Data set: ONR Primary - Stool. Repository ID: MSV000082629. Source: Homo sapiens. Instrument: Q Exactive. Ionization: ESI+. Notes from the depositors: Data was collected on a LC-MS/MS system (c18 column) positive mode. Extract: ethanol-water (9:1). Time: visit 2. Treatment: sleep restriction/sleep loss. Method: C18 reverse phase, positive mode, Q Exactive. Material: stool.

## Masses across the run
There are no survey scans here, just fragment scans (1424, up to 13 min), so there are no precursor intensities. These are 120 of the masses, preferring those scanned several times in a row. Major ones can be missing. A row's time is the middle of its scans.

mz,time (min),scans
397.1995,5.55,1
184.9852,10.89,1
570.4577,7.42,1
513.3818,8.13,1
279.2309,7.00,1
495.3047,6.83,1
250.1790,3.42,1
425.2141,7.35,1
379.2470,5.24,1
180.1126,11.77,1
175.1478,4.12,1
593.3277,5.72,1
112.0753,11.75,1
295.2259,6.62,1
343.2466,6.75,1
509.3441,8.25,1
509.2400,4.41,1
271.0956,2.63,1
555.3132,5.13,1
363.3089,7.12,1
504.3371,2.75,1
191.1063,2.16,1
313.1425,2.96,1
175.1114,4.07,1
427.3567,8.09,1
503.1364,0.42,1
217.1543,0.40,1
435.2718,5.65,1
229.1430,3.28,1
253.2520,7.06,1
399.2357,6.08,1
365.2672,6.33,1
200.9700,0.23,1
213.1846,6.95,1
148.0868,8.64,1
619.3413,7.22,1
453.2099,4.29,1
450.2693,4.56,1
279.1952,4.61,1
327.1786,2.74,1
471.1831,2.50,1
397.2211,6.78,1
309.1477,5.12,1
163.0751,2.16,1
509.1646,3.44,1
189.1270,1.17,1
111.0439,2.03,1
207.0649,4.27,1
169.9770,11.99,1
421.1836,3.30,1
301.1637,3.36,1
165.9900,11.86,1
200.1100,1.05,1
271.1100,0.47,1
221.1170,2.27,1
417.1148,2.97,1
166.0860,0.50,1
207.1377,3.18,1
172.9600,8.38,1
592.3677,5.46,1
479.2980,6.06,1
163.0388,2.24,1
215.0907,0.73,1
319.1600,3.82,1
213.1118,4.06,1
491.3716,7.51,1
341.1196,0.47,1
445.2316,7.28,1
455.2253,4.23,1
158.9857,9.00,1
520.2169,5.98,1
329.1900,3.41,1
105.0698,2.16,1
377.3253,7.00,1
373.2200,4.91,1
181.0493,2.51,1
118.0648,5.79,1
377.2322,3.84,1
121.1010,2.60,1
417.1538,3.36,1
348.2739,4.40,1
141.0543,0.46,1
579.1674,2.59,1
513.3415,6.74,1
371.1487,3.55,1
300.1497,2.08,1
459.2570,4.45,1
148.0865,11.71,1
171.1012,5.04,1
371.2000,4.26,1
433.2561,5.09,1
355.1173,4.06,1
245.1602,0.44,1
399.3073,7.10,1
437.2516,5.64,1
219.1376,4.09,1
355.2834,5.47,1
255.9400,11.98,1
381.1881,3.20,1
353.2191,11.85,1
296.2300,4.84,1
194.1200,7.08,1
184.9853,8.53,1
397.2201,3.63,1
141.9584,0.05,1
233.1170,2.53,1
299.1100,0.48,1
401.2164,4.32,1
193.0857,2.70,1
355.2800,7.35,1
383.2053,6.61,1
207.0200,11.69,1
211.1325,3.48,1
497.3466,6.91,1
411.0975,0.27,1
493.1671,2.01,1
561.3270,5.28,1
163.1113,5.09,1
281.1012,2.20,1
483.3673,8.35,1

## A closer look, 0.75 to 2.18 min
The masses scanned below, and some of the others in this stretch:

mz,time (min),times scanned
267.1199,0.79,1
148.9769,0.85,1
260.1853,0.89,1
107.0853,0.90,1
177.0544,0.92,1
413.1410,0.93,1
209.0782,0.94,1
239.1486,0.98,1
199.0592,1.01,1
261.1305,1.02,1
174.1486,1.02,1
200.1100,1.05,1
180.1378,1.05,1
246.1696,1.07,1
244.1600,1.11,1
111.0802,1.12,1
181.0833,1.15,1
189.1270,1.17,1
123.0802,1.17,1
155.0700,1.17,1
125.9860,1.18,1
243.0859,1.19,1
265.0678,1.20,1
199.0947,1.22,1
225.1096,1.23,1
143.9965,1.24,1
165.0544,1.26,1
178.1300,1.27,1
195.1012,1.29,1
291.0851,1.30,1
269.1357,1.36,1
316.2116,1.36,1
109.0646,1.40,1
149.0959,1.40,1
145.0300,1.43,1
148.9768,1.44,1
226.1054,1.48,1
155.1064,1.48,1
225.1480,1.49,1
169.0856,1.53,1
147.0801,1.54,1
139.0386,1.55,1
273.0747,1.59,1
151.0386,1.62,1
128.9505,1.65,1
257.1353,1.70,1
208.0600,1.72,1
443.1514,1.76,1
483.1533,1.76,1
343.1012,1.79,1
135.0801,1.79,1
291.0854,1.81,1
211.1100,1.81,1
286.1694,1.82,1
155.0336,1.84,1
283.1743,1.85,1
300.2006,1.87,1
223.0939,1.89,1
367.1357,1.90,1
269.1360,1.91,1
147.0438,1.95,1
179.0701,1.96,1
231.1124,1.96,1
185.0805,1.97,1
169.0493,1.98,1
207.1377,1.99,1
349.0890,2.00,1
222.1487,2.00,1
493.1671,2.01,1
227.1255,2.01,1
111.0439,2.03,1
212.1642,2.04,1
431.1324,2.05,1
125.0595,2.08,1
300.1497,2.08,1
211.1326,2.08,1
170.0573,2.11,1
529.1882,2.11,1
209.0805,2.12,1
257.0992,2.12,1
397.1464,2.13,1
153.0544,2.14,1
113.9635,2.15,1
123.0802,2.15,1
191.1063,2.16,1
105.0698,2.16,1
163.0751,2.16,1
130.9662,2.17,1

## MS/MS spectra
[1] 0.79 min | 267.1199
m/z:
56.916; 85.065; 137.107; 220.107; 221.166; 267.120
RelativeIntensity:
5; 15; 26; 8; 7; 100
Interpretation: Best ion formula, uncertain: C12H20NaO5+. Possibly formed in the source.

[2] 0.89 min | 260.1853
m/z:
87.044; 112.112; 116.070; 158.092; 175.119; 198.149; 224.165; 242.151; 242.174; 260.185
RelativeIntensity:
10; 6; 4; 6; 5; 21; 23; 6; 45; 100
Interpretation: Ion formula C13H26NO4+; adduct and structure open. (p = 1.00).
Fragment ions: m/z 260.185 C13H26NO4+ precursor; m/z 242.174 C13H24NO3+ loss of H2O; m/z 224.165 C13H22NO2+ loss of 2 H2O; m/z 198.149 C11H20NO2+ loss of C2H6O2; m/z 116.070 C5H10NO2+ loss of C8H16O2; m/z 112.112 C7H14N+ loss of C6H12O4; m/z 87.044 C4H7O2+ loss of C9H19NO2

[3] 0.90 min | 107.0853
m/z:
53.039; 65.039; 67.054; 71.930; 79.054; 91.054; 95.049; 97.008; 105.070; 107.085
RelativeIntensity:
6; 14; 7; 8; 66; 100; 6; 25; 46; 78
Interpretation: Ion formula C8H11+; adduct and structure open. (p = 1.00).
Chance of each structure for C8H12O [M+H-H2O]+: 0.07 2,5-dimethylcyclohexa-2,4-dien-1-ol, CC1=CC=C(C)C(O)C1; 0.06 1,5-dimethylcyclohexa-2,4-dien-1-ol, CC1=CC=CC(C)(O)C1; 0.05 1,4-dimethylcyclohexa-2,4-dien-1-ol, CC1=CCC(C)(O)C=C1; 0.82 none of these
Fragment ions: m/z 107.085 C8H11+ precursor; m/z 91.054 C7H7+ loss of CH4; m/z 79.054 C6H7+ loss of C2H4; m/z 67.054 C5H7+ loss of C3H4; m/z 65.039 C5H5+ loss of C3H6; m/z 53.039 C4H5+ loss of C4H6

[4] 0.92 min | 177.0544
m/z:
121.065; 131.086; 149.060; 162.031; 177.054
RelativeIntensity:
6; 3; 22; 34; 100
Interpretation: Ion formula C10H9O3+; adduct and structure open. (p = 1.00).
Fragment ions: m/z 177.054 C10H9O3+ precursor; m/z 162.031 C9H6O3+•; m/z 149.060 C9H9O2+ loss of CO; m/z 121.065 C8H9O+ loss of C2O2

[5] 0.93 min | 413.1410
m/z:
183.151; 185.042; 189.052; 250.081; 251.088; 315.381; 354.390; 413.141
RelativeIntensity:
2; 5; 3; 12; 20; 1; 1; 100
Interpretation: [M+Na]+ of C17H26O10; a weak lead is COc1cc(CC(O)CO)cc(OC)c1OC1OC(CO)C(O)C(O)C1O or something close to it. (p = 0.62).
Fragment ions: m/z 413.141 C17H26NaO10+ precursor; m/z 251.088 C11H16NaO5+ loss of C6H10O5; m/z 250.081 C11H15NaO5+•; m/z 189.052 C9H10NaO3+; m/z 185.042 C6H10NaO5+

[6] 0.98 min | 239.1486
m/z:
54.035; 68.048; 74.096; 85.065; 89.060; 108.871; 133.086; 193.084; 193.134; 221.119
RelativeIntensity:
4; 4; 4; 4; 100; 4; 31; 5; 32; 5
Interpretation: [M+H]+ of C10H22O6; best candidate, uncertain: pentaethylene glycol, OCCOCCOCCOCCOCCO. (p = 0.52). Likely class: Organooxygen compounds. This scan alone may not settle the call.
Chance of each structure for C10H22O6 [M+H]+: 0.52 pentaethylene glycol, OCCOCCOCCOCCOCCO; 0.48 none of these
Fragment ions: m/z 133.086 C6H13O3+ loss of C4H10O3; m/z 89.060 C4H9O2+ loss of C6H14O4; m/z 85.065 C5H9O+

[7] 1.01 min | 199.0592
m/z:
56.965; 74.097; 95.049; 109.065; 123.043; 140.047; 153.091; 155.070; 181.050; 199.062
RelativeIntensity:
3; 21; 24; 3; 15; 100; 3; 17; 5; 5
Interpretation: C9H10O5, seen as [M+H]+. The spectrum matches Syringic acid, COc1cc(C(=O)O)cc(OC)c1O (MSI level 2). A positional isomer or stereoisomer could give the same spectrum. Compound class: Benzene and substituted derivatives.
Fragment ions: m/z 199.062 C9H11O5+ precursor; m/z 181.050 C9H9O4+ loss of H2O; m/z 155.070 C8H11O3+ loss of CO2; m/z 140.047 C7H8O3+•; m/z 123.043 C7H7O2+ loss of C2H4O3; m/z 95.049 C6H7O+ loss of C3H4O4

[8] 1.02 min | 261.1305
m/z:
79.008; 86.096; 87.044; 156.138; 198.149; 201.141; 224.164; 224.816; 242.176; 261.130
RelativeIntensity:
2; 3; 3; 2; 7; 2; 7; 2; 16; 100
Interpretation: Elutes with scan 6, and the two masses fit one molecule, C10H22O6, as [M+H]+ there and [M+Na]+ here. From this scan alone: By mass alone: 156.138 C9H18NO+, 86.096 C5H12N+. No confident formula. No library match.

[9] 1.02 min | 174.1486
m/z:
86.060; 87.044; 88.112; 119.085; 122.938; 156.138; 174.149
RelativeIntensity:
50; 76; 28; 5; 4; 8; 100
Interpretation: Ion C9H20NO2+, likely [M+H]+ of C9H19NO2; structure open. (p = 0.99). Likely class: Carboxylic acids and derivatives.
Chance of each structure for C9H19NO2 [M+H]+: 0.31 4-(pentylamino)butanoic acid, CCCCCNCCCC(=O)O; 0.05 4-(3-methylbutylamino)butanoic acid, CC(C)CCNCCCC(=O)O; 0.64 none of these
Fragment ions: m/z 174.149 C9H20NO2+ precursor; m/z 156.138 C9H18NO+ loss of H2O; m/z 88.112 C5H14N+ loss of C4H6O2; m/z 87.044 C4H7O2+ loss of C5H13N; m/z 86.060 C4H8NO+ loss of C5H12O

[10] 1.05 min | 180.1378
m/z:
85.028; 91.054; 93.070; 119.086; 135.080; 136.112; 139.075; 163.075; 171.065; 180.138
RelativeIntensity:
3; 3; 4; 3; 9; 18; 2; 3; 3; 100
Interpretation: Ion formula C11H18NO+; adduct and structure open. (p = 0.99).
Fragment ions: m/z 180.138 C11H18NO+ precursor; m/z 136.112 C9H14N+ loss of C2H4O; m/z 135.080 C9H11O+ loss of C2H7N; m/z 119.086 C9H11+ loss of C2H7NO; m/z 93.070 C7H9+ loss of C4H9NO; m/z 91.054 C7H7+ loss of C4H11NO

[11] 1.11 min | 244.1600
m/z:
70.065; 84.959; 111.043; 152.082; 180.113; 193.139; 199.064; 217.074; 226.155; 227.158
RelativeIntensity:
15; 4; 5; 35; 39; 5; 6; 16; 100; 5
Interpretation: No confident formula. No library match.

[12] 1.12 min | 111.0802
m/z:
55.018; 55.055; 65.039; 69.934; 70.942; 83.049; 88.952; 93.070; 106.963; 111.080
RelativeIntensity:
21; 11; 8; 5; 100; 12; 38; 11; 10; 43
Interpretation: Best ion formula, uncertain: C7H11O+. Some main peaks are unassigned, so the spectrum may be mixed.

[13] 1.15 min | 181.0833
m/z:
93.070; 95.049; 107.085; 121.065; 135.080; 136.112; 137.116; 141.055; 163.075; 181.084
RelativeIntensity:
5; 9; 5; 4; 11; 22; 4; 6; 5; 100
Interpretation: Best ion formula, uncertain: C8H14NaO3+. This spectrum alone may not be enough to confirm it.

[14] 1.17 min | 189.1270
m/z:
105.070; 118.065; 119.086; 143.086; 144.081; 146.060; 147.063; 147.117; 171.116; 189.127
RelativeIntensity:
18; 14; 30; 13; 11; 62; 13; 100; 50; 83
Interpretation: Ion formula C13H17O+; adduct and structure open. (p = 0.90).
Chance of each structure for C13H16O [M+H]+: 0.13 8-methyl-9-methylidenetricyclo[3.3.3.01,5]undec-7-en-2-one, C=C1CCC23CC=C(C)C12C(=O)CC3; 0.10 5-prop-1-enyldeca-2,4,6,8-tetraenal, CC=CC=CC(C=CC)=CC=CC=O; 0.06 4-(2,3,5-trimethylphenyl)but-3-en-2-one, CC(=O)C=Cc1cc(C)cc(C)c1C; 0.04 4-(2,3,4-trimethylphenyl)but-3-en-2-one, CC(=O)C=Cc1ccc(C)c(C)c1C; 0.67 none of these
Fragment ions: m/z 189.127 C13H17O+ precursor; m/z 171.116 C13H15+ loss of H2O; m/z 147.117 C11H15+ loss of C2H2O; m/z 143.086 C11H11+ loss of C2H6O; m/z 119.086 C9H11+ loss of C4H6O; m/z 105.070 C8H9+ loss of C5H8O

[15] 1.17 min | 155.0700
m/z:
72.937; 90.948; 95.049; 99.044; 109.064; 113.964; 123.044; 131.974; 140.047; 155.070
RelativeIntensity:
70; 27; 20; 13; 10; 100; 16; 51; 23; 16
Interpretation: Ion C8H11O3+, likely [M+H]+ of C8H10O3; structure open. Some main peaks are unassigned, so the spectrum may be mixed.

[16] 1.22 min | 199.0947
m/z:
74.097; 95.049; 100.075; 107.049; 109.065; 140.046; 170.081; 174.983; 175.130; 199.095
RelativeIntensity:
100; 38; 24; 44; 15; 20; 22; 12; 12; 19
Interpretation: By mass alone: 109.065 C7H9O+, 107.049 C7H7O+. No confident formula. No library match.

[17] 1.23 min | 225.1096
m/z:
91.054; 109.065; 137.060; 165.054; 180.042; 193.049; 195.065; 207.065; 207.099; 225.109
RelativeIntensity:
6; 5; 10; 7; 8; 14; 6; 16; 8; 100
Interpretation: Losses from the precursor: H2O to 207.099. No confident formula. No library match.

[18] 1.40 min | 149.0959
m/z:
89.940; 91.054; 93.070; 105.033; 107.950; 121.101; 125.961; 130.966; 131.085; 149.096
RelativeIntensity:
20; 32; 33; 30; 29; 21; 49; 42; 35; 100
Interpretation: Ion formula C10H13O+; adduct and structure open. (p = 1.00).
Fragment ions: m/z 149.096 C10H13O+ precursor; m/z 131.085 C10H11+ loss of H2O; m/z 121.101 C9H13+ loss of CO; m/z 105.033 C7H5O+ loss of C3H8; m/z 93.070 C7H9+ loss of C3H4O; m/z 91.054 C7H7+ loss of C3H6O

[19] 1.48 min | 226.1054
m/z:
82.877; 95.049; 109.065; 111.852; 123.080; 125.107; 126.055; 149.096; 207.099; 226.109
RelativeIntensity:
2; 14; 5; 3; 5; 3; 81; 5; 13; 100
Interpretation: By mass alone: 126.055 C6H8NO2+, 109.065 C7H9O+, 95.049 C6H7O+. No confident formula. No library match.

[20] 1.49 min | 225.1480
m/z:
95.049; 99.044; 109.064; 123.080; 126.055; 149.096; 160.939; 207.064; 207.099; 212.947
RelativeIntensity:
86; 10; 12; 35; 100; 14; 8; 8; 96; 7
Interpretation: Ion C13H21O3+, likely [M+H]+ of C13H20O3; structure open.

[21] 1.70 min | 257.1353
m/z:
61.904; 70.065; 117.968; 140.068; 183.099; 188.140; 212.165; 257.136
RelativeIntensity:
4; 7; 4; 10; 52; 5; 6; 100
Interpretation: By mass alone: 70.065 C4H8N+. No confident formula. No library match.

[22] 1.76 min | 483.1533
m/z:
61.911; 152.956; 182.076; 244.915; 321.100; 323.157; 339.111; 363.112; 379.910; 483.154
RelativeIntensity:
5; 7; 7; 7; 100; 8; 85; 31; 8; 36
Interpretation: Losses from the precursor: C6H10O5 to 321.100. Ranked ion formulas (unconfirmed): C20H27N4O8S+ 0.11. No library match.

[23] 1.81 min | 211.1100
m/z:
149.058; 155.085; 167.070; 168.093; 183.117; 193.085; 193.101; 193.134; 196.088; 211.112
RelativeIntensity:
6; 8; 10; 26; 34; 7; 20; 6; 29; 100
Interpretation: Ion C15H15O+, likely [M+H]+ of C15H14O; structure open. (p = 0.72).
Fragment ions: m/z 211.112 C15H15O+ precursor; m/z 196.088 C14H12O+•; m/z 193.101 C15H13+ loss of H2O; m/z 183.117 C14H15+ loss of CO; m/z 168.093 C13H12+•; m/z 155.085 C12H11+ loss of C3H4O

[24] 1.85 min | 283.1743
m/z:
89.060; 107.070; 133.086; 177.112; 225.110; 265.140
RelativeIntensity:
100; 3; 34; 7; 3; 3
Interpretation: Likely Hexaethylene glycol, OCCOCCOCCOCCOCCOCCO (C12H26O7, [M+H]+). (p = 0.83). Likely class: Organooxygen compounds.
Chance of each structure for C12H26O7 [M+H]+: 0.83 Hexaethylene glycol, OCCOCCOCCOCCOCCOCCO; 0.17 none of these
Fragment ions: m/z 177.112 C8H17O4+ from *CCOCCOCCOCCO; m/z 133.086 C6H13O3+ from *CCOCCOCCO; m/z 89.060 C4H9O2+ from *CCOCCO

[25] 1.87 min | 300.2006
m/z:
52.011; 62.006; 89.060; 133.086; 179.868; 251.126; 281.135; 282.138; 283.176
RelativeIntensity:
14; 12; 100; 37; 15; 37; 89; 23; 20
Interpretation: Appears at about the same time as scan 24, and the two masses fit one molecule, C12H26O7, as [M+H]+ there and [M+NH4]+ here. Likely Hexaethylene glycol, OCCOCCOCCOCCOCCOCCO (C12H26O7, [M+NH4]+).

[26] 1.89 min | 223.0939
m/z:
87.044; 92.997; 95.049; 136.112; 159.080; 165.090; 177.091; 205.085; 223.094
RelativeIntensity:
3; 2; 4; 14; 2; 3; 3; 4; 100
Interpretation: By mass alone: 95.049 C6H7O+, 87.044 C4H7O2+. No confident formula. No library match.

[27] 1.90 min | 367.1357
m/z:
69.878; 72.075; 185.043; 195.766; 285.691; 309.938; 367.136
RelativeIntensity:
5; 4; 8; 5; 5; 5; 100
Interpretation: Ion formula C16H24NaO8+; adduct and structure open. This scan alone may not settle the call.

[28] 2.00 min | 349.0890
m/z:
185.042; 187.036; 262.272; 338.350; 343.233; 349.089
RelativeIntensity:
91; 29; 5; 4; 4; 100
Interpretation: Ion C15H18NaO8+, likely [M+Na]+ of C15H18O8; structure open. (p = 0.88).
Chance of each structure for C15H18O8 [M+Na]+: 0.28 Coumaroyl Hexoside, O=C(C=Cc1ccc(O)cc1)OC1OC(CO)C(O)C(O)C1O; 0.08 O=C(O)C=Cc1ccc(OC2OC(CO)C(O)C(O)C2O)cc1; 0.06 O=C(O)C=Cc1ccccc1OC1OC(CO)C(O)C(O)C1O; 0.05 O=C(C=C(O)c1ccccc1)OC1OC(CO)C(O)C(O)C1O; 0.53 none of these
Fragment ions: m/z 349.089 C15H18NaO8+ precursor; m/z 187.036 C9H8NaO3+ loss of C6H10O5; m/z 185.042 C6H10NaO5+ loss of C9H8O3

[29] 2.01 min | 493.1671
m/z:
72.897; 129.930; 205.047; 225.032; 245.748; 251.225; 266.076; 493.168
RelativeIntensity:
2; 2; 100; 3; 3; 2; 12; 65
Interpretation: Ion C22H30NaO11+, likely [M+Na]+ of C22H30O11; structure open. (p = 0.74).
Chance of each structure for C22H30O11 [M+Na]+: 0.17 COc1cc(C(O)C(CO)Oc2c(OC)cc(C(O)C(O)CO)cc2OC)cc(OC)c1O (in silico); 0.83 none of these
Fragment ions: m/z 493.168 C22H30NaO11+ precursor; m/z 266.076 C11H15NaO6+•; m/z 205.047 C9H10NaO4+

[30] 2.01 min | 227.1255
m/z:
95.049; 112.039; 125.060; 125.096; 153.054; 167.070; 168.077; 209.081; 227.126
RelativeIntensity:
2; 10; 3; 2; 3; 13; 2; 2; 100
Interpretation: By mass alone: 153.054 C8H9O3+. No confident formula. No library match.

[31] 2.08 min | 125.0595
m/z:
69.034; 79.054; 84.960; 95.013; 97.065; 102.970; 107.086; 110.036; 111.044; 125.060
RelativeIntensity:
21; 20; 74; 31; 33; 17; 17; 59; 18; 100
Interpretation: Ion C7H9O2+, likely [M+H]+ of C7H8O2; structure open. (p = 0.92). Likely class: Phenols.
Chance of each structure for C7H8O2 [M+H]+: 0.21 Guaiacol, COc1ccccc1O; 0.07 4-Methoxyphenol, COc1ccc(O)cc1; 0.04 3-methoxyphenol, COc1cccc(O)c1; 0.68 none of these
Fragment ions: m/z 125.060 C7H9O2+ precursor; m/z 111.044 C6H7O2+ loss of CH2; m/z 110.036 C6H6O2+•; m/z 97.065 C6H9O+ loss of CO; m/z 95.013 C5H3O2+ loss of C2H6; m/z 79.054 C6H7+ loss of CH2O2; m/z 69.034 C4H5O+ loss of C3H4O

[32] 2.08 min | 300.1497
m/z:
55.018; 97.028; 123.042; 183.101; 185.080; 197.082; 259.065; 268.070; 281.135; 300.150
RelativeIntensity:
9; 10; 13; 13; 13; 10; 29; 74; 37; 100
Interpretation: By mass alone: 97.028 C5H5O2+, 55.018 C3H3O+. No confident formula. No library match.

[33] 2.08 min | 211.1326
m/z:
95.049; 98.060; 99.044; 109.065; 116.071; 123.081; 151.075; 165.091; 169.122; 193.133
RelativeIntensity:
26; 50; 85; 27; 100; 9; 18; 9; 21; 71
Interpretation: Ion C12H19O3+, likely [M+H]+ of C12H18O3; structure open.

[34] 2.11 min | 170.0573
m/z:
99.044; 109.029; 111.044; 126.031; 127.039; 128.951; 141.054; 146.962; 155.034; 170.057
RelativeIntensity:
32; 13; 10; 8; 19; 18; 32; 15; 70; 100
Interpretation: By mass alone: 155.034 C7H7O4+, 141.054 C7H9O3+, 127.039 C6H7O3+, 111.044 C6H7O2+, 109.029 C6H5O2+, 99.044 C5H7O2+. No confident formula. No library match.

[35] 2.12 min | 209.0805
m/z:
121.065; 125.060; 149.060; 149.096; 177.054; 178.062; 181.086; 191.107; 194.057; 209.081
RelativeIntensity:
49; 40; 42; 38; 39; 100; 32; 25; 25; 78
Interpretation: Ion formula C11H13O4+; adduct and structure open. This scan alone may not settle the call. (p = 0.98).
Fragment ions: m/z 209.081 C11H13O4+ precursor; m/z 194.057 C10H10O4+•; m/z 181.086 C10H13O3+ loss of CO; m/z 178.062 C10H10O3+•; m/z 177.054 C10H9O3+ loss of CH4O; m/z 149.060 C9H9O2+ loss of C2H4O2; m/z 125.060 C7H9O2+ loss of C4H4O2; m/z 121.065 C8H9O+ loss of C3H4O3

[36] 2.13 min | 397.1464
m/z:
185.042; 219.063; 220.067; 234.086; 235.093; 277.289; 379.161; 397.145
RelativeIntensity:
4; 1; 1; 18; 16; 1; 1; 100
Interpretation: [M+Na]+ of C17H26O9; a weak lead is Dihydrosyringin, COc1cc(CCCO)cc(OC)c1OC1OC(CO)C(O)C(O)C1O or something close to it. (p = 0.54). Likely class: Organooxygen compounds.
Fragment ions: m/z 397.145 C17H26NaO9+ precursor; m/z 235.093 C11H16NaO4+ loss of C6H10O5; m/z 234.086 C11H15NaO4+•; m/z 219.063 C10H12NaO4+ loss of C7H14O5; m/z 185.042 C6H10NaO5+

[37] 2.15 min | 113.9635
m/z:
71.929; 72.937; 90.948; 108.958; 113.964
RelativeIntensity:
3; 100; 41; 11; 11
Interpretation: Probably not a sample metabolite as such: iron adduct ion, FeC2H4NO+. (p = 0.97)

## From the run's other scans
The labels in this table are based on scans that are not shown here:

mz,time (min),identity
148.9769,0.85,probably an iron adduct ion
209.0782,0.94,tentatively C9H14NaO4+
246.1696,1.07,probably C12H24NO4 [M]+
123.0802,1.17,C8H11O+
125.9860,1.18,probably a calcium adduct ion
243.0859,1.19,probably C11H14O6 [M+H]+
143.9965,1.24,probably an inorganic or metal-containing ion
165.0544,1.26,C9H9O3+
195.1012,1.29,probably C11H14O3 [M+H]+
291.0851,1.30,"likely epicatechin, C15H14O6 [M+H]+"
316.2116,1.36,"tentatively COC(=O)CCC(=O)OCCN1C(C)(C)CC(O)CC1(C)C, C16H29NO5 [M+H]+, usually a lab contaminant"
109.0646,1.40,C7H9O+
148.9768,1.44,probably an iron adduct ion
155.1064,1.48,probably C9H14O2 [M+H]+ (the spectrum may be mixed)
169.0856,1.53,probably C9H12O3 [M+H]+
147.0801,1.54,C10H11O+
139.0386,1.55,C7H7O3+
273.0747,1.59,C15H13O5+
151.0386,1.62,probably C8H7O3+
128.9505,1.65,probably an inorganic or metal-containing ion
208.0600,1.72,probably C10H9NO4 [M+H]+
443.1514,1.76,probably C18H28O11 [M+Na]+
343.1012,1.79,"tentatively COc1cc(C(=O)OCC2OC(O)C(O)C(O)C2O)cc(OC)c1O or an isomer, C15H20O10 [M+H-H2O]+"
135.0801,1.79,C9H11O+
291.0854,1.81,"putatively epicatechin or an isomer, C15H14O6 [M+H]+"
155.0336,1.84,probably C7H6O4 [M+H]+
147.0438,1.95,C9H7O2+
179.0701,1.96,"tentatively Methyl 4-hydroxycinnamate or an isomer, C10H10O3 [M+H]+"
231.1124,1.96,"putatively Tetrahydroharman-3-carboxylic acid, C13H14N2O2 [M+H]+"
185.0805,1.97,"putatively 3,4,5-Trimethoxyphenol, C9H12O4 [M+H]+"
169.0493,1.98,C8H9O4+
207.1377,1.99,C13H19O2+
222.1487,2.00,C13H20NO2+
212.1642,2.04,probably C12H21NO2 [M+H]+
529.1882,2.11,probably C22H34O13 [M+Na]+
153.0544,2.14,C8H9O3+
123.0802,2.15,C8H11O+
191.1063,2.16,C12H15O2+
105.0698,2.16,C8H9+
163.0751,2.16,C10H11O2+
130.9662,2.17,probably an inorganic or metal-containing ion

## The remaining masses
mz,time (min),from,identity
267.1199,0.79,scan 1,tentatively C12H20NaO5+
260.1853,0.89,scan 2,C13H26NO4+
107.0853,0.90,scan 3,C8H11+
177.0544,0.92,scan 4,C10H9O3+
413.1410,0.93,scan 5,"tentatively COc1cc(CC(O)CO)cc(OC)c1OC1OC(CO)C(O)C(O)C1O or an isomer, C17H26O10 [M+Na]+"
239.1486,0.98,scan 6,"tentatively pentaethylene glycol, C10H22O6 [M+H]+, usually a lab contaminant"
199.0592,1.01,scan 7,"putatively Syringic acid, C9H10O5 [M+H]+"
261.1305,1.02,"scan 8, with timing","probably [M+Na]+ of the molecule that gives 239.1486 (tentatively pentaethylene glycol), usually a lab contaminant"
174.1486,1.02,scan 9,probably C9H19NO2 [M+H]+
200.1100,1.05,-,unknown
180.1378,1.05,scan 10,C11H18NO+
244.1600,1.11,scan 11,unknown
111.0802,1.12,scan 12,tentatively C7H11O+ (the spectrum may be mixed)
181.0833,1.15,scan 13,tentatively C8H14NaO3+
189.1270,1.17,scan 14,C13H17O+
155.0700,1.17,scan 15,probably C8H10O3 [M+H]+ (the spectrum may be mixed)
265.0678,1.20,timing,probably [M+Na]+ of the molecule that gives 243.0859 (C11H14O6)
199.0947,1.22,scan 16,unknown
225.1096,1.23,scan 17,unknown
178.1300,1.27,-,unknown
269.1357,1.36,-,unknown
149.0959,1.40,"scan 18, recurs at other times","C10H13O+ (perhaps background, or a peak's tail)"
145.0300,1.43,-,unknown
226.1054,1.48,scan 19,unknown
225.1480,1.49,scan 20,probably C13H20O3 [M+H]+
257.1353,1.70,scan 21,unknown
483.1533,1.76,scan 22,unknown
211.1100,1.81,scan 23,probably C15H14O [M+H]+
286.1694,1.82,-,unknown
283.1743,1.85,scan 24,"likely Hexaethylene glycol, C12H26O7 [M+H]+, usually a lab contaminant"
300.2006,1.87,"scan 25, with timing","probably [M+NH4]+ of the molecule that gives 283.1743 (likely Hexaethylene glycol), usually a lab contaminant"
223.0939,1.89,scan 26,unknown
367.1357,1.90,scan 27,probably C16H24NaO8+
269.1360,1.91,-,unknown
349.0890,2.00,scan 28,probably C15H18O8 [M+Na]+
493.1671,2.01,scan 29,probably C22H30O11 [M+Na]+
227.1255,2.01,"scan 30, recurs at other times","unknown (perhaps background, or a peak's tail)"
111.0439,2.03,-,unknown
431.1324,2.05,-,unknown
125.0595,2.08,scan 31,probably C7H8O2 [M+H]+
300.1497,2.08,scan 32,unknown
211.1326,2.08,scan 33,probably C12H18O3 [M+H]+
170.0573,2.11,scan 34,unknown
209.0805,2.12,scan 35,probably C11H13O4+
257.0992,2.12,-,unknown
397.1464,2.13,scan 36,"tentatively Dihydrosyringin or an isomer, C17H26O9 [M+Na]+"
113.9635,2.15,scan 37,probably an iron adduct ion

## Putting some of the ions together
- At 0.98 min, 2 masses probably come from one molecule, tentatively pentaethylene glycol (C10H22O6), usually a lab contaminant: 239.1486 [M+H]+ and 261.1305 [M+Na]+.
- At 1.19 min, 2 masses probably come from one molecule, C11H14O6: 243.0859 [M+H]+ and 265.0678 [M+Na]+.
- At 1.85 min, 2 masses probably come from one molecule, likely Hexaethylene glycol (C12H26O7), usually a lab contaminant: 283.1743 [M+H]+ and 300.2006 [M+NH4]+.